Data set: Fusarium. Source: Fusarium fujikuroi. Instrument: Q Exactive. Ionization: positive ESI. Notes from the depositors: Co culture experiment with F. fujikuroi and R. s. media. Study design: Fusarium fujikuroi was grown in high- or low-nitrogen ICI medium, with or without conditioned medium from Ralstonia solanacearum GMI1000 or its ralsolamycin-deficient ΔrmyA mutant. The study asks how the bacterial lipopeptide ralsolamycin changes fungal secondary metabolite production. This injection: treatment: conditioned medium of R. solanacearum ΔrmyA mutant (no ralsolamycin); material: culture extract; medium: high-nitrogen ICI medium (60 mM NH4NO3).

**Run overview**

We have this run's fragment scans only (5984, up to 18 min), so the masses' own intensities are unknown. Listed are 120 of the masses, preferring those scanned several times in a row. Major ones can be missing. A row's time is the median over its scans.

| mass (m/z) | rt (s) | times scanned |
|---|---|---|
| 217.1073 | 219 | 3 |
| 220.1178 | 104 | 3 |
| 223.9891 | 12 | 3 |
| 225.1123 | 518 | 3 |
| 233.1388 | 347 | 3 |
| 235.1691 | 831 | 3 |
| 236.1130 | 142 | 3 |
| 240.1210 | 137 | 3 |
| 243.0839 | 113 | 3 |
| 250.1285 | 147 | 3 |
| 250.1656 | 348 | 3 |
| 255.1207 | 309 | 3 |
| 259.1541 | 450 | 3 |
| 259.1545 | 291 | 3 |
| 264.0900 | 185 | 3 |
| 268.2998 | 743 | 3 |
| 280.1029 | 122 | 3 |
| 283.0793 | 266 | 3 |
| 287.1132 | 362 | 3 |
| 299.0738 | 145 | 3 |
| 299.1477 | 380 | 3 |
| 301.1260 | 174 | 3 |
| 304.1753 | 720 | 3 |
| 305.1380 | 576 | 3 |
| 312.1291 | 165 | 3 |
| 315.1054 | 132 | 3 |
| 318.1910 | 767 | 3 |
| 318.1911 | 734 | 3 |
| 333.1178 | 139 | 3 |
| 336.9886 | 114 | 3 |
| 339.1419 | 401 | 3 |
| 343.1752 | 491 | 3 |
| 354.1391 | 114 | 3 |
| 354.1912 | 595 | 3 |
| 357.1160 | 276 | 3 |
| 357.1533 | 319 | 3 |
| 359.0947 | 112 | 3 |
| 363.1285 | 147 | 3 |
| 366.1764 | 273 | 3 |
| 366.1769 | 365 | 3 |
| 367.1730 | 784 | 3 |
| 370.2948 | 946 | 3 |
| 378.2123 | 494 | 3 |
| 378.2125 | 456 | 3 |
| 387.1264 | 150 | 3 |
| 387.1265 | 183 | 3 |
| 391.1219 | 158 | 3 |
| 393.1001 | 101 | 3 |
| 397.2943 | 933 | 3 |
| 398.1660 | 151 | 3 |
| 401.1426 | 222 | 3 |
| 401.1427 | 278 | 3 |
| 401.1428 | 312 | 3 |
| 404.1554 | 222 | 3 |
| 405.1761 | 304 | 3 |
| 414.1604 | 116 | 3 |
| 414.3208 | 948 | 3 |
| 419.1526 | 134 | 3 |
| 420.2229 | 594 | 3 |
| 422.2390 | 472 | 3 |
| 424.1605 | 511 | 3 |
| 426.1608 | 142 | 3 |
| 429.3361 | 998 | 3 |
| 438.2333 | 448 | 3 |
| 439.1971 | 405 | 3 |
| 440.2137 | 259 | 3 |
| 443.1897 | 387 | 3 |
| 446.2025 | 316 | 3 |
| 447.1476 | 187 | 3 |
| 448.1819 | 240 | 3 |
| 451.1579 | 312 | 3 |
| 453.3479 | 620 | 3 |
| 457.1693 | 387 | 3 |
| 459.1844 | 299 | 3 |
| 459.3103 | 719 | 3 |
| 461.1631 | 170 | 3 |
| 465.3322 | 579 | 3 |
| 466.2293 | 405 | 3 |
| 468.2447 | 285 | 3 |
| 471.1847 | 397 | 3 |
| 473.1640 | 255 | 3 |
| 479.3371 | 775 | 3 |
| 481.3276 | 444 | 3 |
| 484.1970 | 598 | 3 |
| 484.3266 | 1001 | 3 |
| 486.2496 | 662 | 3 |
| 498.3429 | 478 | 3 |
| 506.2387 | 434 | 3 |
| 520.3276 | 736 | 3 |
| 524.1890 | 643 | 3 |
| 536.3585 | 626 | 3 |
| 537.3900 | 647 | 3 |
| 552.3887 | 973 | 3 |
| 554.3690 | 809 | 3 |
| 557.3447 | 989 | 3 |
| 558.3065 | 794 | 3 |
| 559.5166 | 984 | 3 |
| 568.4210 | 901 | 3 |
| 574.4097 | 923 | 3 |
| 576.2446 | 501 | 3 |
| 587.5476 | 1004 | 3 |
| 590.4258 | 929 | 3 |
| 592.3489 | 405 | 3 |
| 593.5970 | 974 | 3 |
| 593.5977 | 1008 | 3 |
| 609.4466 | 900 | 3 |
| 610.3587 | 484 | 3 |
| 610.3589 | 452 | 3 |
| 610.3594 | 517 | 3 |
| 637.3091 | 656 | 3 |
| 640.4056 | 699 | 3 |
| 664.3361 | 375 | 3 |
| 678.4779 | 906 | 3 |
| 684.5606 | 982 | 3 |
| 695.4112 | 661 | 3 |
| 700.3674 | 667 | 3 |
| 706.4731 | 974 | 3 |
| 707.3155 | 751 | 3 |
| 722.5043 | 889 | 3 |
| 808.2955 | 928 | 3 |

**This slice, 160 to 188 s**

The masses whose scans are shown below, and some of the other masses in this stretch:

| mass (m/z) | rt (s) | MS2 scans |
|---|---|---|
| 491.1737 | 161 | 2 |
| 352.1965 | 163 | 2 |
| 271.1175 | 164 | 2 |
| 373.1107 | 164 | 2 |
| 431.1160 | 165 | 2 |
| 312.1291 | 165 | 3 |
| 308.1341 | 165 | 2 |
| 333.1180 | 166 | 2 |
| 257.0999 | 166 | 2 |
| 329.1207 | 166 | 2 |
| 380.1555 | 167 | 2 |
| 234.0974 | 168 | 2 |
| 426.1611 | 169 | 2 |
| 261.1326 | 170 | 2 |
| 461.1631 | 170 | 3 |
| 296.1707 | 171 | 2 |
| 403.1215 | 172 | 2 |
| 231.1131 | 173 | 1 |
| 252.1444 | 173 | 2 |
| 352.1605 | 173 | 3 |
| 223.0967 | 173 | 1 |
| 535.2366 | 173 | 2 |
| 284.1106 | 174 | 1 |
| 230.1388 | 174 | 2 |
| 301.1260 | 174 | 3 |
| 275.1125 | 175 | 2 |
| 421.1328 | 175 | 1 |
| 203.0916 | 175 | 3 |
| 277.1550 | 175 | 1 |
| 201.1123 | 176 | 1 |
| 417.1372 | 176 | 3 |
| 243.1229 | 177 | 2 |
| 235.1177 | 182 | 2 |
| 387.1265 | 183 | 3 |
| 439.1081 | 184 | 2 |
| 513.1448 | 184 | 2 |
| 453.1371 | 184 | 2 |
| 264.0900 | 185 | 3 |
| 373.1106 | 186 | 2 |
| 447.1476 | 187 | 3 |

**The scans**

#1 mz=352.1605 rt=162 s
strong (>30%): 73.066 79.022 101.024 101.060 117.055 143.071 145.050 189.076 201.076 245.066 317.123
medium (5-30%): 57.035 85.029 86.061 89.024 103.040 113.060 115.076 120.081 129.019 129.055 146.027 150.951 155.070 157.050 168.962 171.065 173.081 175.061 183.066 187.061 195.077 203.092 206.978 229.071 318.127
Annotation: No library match. No formula scored well. Small ions: 120.081 C8H10N+, 117.055 C5H9O3+, 103.040 C4H7O3+, 101.060 C5H9O2+, 101.024 C4H5O3+, 89.024 C3H5O3+, 86.061 C4H8NO+, 85.029 C4H5O2+, 73.066 C4H9O+, 57.035 C3H5O+.

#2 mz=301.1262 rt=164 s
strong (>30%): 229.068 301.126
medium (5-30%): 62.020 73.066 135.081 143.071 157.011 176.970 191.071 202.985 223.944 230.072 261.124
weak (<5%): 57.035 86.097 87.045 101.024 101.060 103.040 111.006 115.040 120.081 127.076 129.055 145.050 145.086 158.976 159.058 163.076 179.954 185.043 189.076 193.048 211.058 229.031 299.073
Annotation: C12H22NaO7+; most likely C12H22O7 as [M+Na]+. No structure assigned. This ion alone may not settle the call.
Peak assignments:
  m/z 73.066 C4H9O+
  m/z 87.045 C4H7O2+
  m/z 101.060 C5H9O2+
  m/z 111.006 C3H4NaO3+
  m/z 115.040 C5H7O3+
  m/z 127.076 C7H11O2+
  m/z 135.081 C9H11O+
  m/z 145.050 C6H9O4+
  m/z 145.086 C7H13O3+
  m/z 157.011 C4H6NaO5+
  m/z 163.076 C10H11O2+
  m/z 185.043 C6H10NaO5+
  m/z 189.076 C8H13O5+
  m/z 191.071 C11H11O3+
  m/z 211.058 C8H12NaO5+ loss of C4H10O2
  m/z 229.068 C8H14NaO6+ loss of C4H8O
  m/z 301.126 C12H22NaO7+ (precursor)

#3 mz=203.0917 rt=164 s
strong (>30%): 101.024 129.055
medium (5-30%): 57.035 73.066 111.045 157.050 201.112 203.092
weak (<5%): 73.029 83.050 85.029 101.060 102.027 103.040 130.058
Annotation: The ion is C9H15O5+.
Peak assignments:
  m/z 57.035 C3H5O+
  m/z 73.066 C4H9O+
  m/z 101.024 C4H5O3+
  m/z 111.045 C6H7O2+ loss of C3H8O3
  m/z 129.055 C6H9O3+ loss of C3H6O2
  m/z 157.050 C7H9O4+ loss of C2H6O
  m/z 203.092 C9H15O5+ (precursor)

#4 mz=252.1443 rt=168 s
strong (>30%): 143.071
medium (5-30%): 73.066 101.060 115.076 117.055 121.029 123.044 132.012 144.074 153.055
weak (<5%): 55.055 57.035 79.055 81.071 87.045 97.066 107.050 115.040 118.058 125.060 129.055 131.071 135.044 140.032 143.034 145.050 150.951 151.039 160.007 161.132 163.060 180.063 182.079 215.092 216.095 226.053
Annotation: C10H22NO6+; most likely C10H18O6 as [M+NH4]+. No structure assigned.
Peak assignments:
  m/z 73.066 C4H9O+
  m/z 101.060 C5H9O2+
  m/z 107.050 C7H7O+
  m/z 115.076 C6H11O2+
  m/z 117.055 C5H9O3+
  m/z 121.029 C7H5O2+
  m/z 123.044 C7H7O2+
  m/z 153.055 C8H9O3+

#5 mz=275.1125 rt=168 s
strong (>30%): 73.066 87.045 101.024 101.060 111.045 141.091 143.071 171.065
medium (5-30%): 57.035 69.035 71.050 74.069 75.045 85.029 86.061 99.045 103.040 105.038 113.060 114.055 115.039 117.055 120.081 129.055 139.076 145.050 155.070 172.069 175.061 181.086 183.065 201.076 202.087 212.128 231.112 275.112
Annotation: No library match. Candidate ion formulas, none certain: C12H19O7+ 0.89. The first would be C12H18O7 as [M+H]+. If C12H19O7+: fragments: 201.076 C9H13O5+, 183.065 C9H11O4+, 181.086 C10H13O3+, 175.061 C7H11O5+, 171.065 C8H11O4+, 155.070 C8H11O3+, 145.050 C6H9O4+, 141.091 C8H13O2+, 139.076 C8H11O2+, 129.055 C6H9O3+, 117.055 C5H9O3+, 115.039 C5H7O3+, 113.060 C6H9O2+, 111.045 C6H7O2+, 103.040 C4H7O3+, 101.060 C5H9O2+, 101.024 C4H5O3+, 99.045 C5H7O2+, 87.045 C4H7O2+, 85.029 C4H5O2+, 75.045 C3H7O2+, 73.066 C4H9O+, 71.050 C4H7O+, 69.035 C4H5O+, 57.035 C3H5O+. Neutral losses: C6H10O4 to 129.055, C6H10O5 to 113.060.

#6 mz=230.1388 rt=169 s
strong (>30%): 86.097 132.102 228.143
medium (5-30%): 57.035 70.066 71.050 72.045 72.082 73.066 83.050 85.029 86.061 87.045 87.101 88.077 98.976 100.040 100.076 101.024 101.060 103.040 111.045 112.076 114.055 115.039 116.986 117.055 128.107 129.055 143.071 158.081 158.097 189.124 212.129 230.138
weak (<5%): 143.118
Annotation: C11H20NO4+; most likely C11H19NO4 as [M+H]+. No structure assigned.
Peak assignments:
  m/z 57.035 C3H5O+
  m/z 70.066 C4H8N+
  m/z 71.050 C4H7O+
  m/z 72.045 C3H6NO+
  m/z 72.082 C4H10N+
  m/z 73.066 C4H9O+
  m/z 83.050 C5H7O+
  m/z 85.029 C4H5O2+
  m/z 86.061 C4H8NO+
  m/z 86.097 C5H12N+
  m/z 87.045 C4H7O2+
  m/z 88.077 C4H10NO+
  m/z 100.040 C4H6NO2+
  m/z 100.076 C5H10NO+
  m/z 101.024 C4H5O3+
  m/z 101.060 C5H9O2+
  m/z 103.040 C4H7O3+
  m/z 111.045 C6H7O2+
  m/z 112.076 C6H10NO+
  m/z 114.055 C5H8NO2+
  m/z 115.039 C5H7O3+
  m/z 117.055 C5H9O3+
  m/z 128.107 C7H14NO+
  m/z 129.055 C6H9O3+
  m/z 132.102 C6H14NO2+ loss of C5H6O2
  m/z 158.081 C7H12NO3+ loss of C4H8O
  m/z 158.097 C11H12N+
  m/z 212.129 C11H18NO3+ loss of H2O
  m/z 230.138 C11H20NO4+ (precursor)

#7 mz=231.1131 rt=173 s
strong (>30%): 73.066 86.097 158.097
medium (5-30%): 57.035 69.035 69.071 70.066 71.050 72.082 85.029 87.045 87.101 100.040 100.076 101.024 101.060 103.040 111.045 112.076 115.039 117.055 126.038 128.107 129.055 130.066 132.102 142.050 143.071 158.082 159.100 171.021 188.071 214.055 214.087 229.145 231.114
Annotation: Ion formula probably C13H15N2O2+. May be an in-source fragment.
Peak assignments:
  m/z 57.035 C3H5O+
  m/z 69.035 C4H5O+
  m/z 69.071 C5H9+
  m/z 70.066 C4H8N+
  m/z 71.050 C4H7O+
  m/z 72.082 C4H10N+
  m/z 73.066 C4H9O+
  m/z 85.029 C4H5O2+
  m/z 87.045 C4H7O2+
  m/z 100.040 C4H6NO2+
  m/z 100.076 C5H10NO+
  m/z 101.060 C5H9O2+
  m/z 111.045 C6H7O2+
  m/z 112.076 C6H10NO+
  m/z 130.066 C9H8N+
  m/z 158.097 C11H12N+ loss of C2H3NO2
  m/z 188.071 C11H10NO2+ loss of C2H5N
  m/z 214.087 C13H12NO2+ loss of NH3
  m/z 231.114 C13H15N2O2+ (precursor)

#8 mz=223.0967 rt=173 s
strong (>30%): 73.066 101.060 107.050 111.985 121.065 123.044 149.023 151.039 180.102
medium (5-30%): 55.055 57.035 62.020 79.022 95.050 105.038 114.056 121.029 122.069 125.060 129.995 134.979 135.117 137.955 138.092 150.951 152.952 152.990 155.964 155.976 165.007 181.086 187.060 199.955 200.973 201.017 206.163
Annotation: Ion formula probably C12H15O4+.
Peak assignments:
  m/z 55.055 C4H7+
  m/z 57.035 C3H5O+
  m/z 73.066 C4H9O+
  m/z 95.050 C6H7O+
  m/z 101.060 C5H9O2+
  m/z 107.050 C7H7O+
  m/z 121.029 C7H5O2+
  m/z 121.065 C8H9O+
  m/z 123.044 C7H7O2+
  m/z 125.060 C7H9O2+ loss of C5H6O2
  m/z 135.117 C10H15+ loss of C2O4
  m/z 149.023 C8H5O3+ loss of C4H10O
  m/z 151.039 C8H7O3+ loss of C4H8O
  m/z 181.086 C10H13O3+ loss of C2H2O

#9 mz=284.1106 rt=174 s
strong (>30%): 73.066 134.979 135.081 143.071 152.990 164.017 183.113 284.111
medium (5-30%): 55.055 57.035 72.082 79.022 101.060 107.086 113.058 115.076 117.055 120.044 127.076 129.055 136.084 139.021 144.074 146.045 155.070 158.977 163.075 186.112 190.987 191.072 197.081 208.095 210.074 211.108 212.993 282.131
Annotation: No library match. No formula scored well. Small ions: 117.055 C5H9O3+, 107.086 C8H11+, 101.060 C5H9O2+, 73.066 C4H9O+, 72.082 C4H10N+, 57.035 C3H5O+, 55.055 C4H7+.

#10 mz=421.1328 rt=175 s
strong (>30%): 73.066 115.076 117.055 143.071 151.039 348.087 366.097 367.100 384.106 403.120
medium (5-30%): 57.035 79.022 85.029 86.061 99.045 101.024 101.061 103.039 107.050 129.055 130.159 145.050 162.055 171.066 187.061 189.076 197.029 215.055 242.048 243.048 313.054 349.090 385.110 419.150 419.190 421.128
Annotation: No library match. No formula scored well. Small ions: 130.159 C8H20N+, 129.055 C6H9O3+, 117.055 C5H9O3+, 103.039 C4H7O3+, 101.061 C5H9O2+, 101.024 C4H5O3+, 99.045 C5H7O2+, 86.061 C4H8NO+, 85.029 C4H5O2+, 73.066 C4H9O+, 57.035 C3H5O+.

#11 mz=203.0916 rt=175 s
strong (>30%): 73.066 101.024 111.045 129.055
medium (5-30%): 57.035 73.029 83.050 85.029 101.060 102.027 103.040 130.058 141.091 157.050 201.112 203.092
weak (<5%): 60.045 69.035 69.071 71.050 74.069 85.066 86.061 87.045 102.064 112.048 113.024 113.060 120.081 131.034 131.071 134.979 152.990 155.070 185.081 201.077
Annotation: The ion is C9H15O5+.
Peak assignments:
  m/z 57.035 C3H5O+
  m/z 73.029 C3H5O2+
  m/z 73.066 C4H9O+
  m/z 83.050 C5H7O+
  m/z 85.029 C4H5O2+
  m/z 101.024 C4H5O3+
  m/z 101.060 C5H9O2+
  m/z 103.040 C4H7O3+
  m/z 111.045 C6H7O2+ loss of C3H8O3
  m/z 113.060 C6H9O2+ loss of C3H6O3
  m/z 129.055 C6H9O3+ loss of C3H6O2
  m/z 141.091 C8H13O2+ loss of CH2O3
  m/z 155.070 C8H11O3+ loss of CH4O2
  m/z 157.050 C7H9O4+ loss of C2H6O
  m/z 203.092 C9H15O5+ (precursor)

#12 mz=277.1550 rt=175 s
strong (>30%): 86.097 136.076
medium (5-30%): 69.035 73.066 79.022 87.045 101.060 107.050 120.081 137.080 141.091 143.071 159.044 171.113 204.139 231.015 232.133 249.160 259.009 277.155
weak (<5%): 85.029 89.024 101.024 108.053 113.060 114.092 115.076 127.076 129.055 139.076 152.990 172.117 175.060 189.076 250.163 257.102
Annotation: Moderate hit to Cyclo(Tyr-Leu), CC(C)CC1NC(=O)C(Cc2ccc(O)cc2)NC1=O; C15H20N2O3 as [M+H]+. The formula is firmer than the structure. Belongs to Carboxylic acids and derivatives.
Peak assignments:
  m/z 86.097 C5H12N+
  m/z 107.050 C7H7O+
  m/z 136.076 C8H10NO+
  m/z 171.113 C8H15N2O2+
  m/z 232.133 C14H18NO2+ loss of CH3NO
  m/z 249.160 C14H21N2O2+ loss of CO
  m/z 277.155 C15H21N2O3+ (precursor)

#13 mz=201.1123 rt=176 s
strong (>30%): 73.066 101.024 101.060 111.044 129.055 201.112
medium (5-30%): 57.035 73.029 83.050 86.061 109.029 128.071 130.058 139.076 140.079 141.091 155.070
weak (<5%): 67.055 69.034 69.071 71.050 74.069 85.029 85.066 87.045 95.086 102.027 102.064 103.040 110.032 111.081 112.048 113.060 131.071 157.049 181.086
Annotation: The ion is C10H17O4+.
Peak assignments:
  m/z 57.035 C3H5O+
  m/z 73.029 C3H5O2+
  m/z 73.066 C4H9O+
  m/z 83.050 C5H7O+
  m/z 101.024 C4H5O3+
  m/z 101.060 C5H9O2+
  m/z 109.029 C6H5O2+
  m/z 111.044 C6H7O2+ loss of C4H10O2
  m/z 113.060 C6H9O2+ loss of C4H8O2
  m/z 129.055 C6H9O3+ loss of C4H8O
  m/z 139.076 C8H11O2+ loss of C2H6O2
  m/z 141.091 C8H13O2+ loss of C2H4O2
  m/z 155.070 C8H11O3+ loss of C2H6O
  m/z 201.112 C10H17O4+ (precursor)
Candidates for C10H16O4 [M+H]+, with the chance of each:
  1,6-dioxacyclododecane-7,12-dione, O=C1CCCCC(=O)OCCCCO1 0.10
  other 0.90

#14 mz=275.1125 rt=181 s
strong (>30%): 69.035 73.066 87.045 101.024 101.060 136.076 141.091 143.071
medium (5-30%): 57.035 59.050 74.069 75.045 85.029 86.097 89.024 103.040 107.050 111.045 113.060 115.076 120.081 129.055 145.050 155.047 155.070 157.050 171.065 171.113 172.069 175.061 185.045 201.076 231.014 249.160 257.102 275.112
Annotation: Level 4: C12H19O7+.
Peak assignments:
  m/z 57.035 C3H5O+
  m/z 59.050 C3H7O+
  m/z 69.035 C4H5O+
  m/z 73.066 C4H9O+
  m/z 75.045 C3H7O2+
  m/z 85.029 C4H5O2+
  m/z 87.045 C4H7O2+
  m/z 89.024 C3H5O3+
  m/z 101.024 C4H5O3+
  m/z 101.060 C5H9O2+
  m/z 103.040 C4H7O3+
  m/z 107.050 C7H7O+
  m/z 111.045 C6H7O2+
  m/z 113.060 C6H9O2+
  m/z 115.076 C6H11O2+
  m/z 129.055 C6H9O3+
  m/z 141.091 C8H13O2+
  m/z 145.050 C6H9O4+
  m/z 155.070 C8H11O3+
  m/z 157.050 C7H9O4+
  m/z 171.065 C8H11O4+
  m/z 175.061 C7H11O5+
  m/z 185.045 C8H9O5+ loss of C4H10O2
  m/z 201.076 C9H13O5+ loss of C3H6O2
  m/z 257.102 C12H17O6+ loss of H2O
  m/z 275.112 C12H19O7+ (precursor)

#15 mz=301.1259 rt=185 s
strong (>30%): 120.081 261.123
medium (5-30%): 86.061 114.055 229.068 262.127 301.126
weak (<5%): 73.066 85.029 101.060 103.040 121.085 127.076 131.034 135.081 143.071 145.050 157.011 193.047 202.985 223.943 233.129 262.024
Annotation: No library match. No formula scored well. Small ions: 120.081 C8H10N+, 114.055 C5H8NO2+, 86.061 C4H8NO+. Commonly read as 120.081 (phenylalanine immonium), though other structures fit.

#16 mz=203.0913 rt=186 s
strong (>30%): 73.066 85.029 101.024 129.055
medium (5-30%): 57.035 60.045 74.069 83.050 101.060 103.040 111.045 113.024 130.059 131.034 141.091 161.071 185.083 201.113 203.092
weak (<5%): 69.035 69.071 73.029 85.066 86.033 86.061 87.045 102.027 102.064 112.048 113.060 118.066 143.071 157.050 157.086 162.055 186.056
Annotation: The ion is C9H15O5+.
Peak assignments:
  m/z 57.035 C3H5O+
  m/z 73.029 C3H5O2+
  m/z 73.066 C4H9O+
  m/z 83.050 C5H7O+
  m/z 85.029 C4H5O2+
  m/z 101.024 C4H5O3+
  m/z 101.060 C5H9O2+
  m/z 103.040 C4H7O3+
  m/z 111.045 C6H7O2+ loss of C3H8O3
  m/z 113.024 C5H5O3+ loss of C4H10O2
  m/z 129.055 C6H9O3+ loss of C3H6O2
  m/z 131.034 C5H7O4+ loss of C4H8O
  m/z 141.091 C8H13O2+ loss of CH2O3
  m/z 203.092 C9H15O5+ (precursor)

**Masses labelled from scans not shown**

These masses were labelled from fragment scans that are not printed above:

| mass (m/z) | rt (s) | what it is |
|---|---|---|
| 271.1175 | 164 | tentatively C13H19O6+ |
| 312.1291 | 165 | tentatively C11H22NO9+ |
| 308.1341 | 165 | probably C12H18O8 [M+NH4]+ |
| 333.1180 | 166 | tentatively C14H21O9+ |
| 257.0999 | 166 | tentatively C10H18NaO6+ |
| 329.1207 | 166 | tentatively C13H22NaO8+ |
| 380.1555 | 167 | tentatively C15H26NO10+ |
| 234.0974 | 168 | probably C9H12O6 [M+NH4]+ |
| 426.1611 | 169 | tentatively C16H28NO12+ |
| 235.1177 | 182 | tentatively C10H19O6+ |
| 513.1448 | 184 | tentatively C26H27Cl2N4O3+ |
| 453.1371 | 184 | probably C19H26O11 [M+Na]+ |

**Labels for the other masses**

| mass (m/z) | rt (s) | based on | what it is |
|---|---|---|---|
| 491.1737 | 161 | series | probably an ethoxylated polymer, in a series 44.026 Da apart in neutral mass |
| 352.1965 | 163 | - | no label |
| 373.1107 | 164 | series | probably an ethoxylated polymer, in a series 44.026 Da apart in neutral mass |
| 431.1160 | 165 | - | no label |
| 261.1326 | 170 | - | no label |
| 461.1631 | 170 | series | probably an ethoxylated polymer, in a series 44.026 Da apart in neutral mass |
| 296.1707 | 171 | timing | probably [M+NH4]+ of the molecule that gives 301.1260 (C12H22O7) |
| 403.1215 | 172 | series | probably an ethoxylated polymer, in a series 44.026 Da apart in neutral mass |
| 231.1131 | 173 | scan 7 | tentatively C13H15N2O2+ |
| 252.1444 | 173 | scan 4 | probably C10H18O6 [M+NH4]+ |
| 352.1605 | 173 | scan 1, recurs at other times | no label (perhaps background, or a peak's tail) |
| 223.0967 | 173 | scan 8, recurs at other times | tentatively C12H15O4+ (perhaps background, or a peak's tail) |
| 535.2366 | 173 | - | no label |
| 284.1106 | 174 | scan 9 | no label |
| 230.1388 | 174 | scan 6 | probably C11H19NO4 [M+H]+ |
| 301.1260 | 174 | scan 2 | probably C12H22O7 [M+Na]+ |
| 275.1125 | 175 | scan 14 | C12H19O7+ |
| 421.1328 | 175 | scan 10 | no label |
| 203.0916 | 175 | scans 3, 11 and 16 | C9H15O5+ |
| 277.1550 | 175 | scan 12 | tentatively Cyclo(Tyr-Leu) or an isomer, C15H20N2O3 [M+H]+ |
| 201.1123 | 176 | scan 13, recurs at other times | C10H17O4+ (perhaps background, or a peak's tail) |
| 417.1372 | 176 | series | probably an ethoxylated polymer, in a series 44.026 Da apart in neutral mass |
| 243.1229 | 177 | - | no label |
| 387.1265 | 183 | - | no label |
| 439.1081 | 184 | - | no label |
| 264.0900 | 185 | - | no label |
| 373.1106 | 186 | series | probably an ethoxylated polymer, in a series 44.026 Da apart in neutral mass |
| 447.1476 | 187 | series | probably an ethoxylated polymer, in a series 44.026 Da apart in neutral mass |

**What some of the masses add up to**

- At 174 s, 2 masses probably come from one molecule, C12H22O7: 301.1260 [M+Na]+ and 296.1707 [M+NH4]+.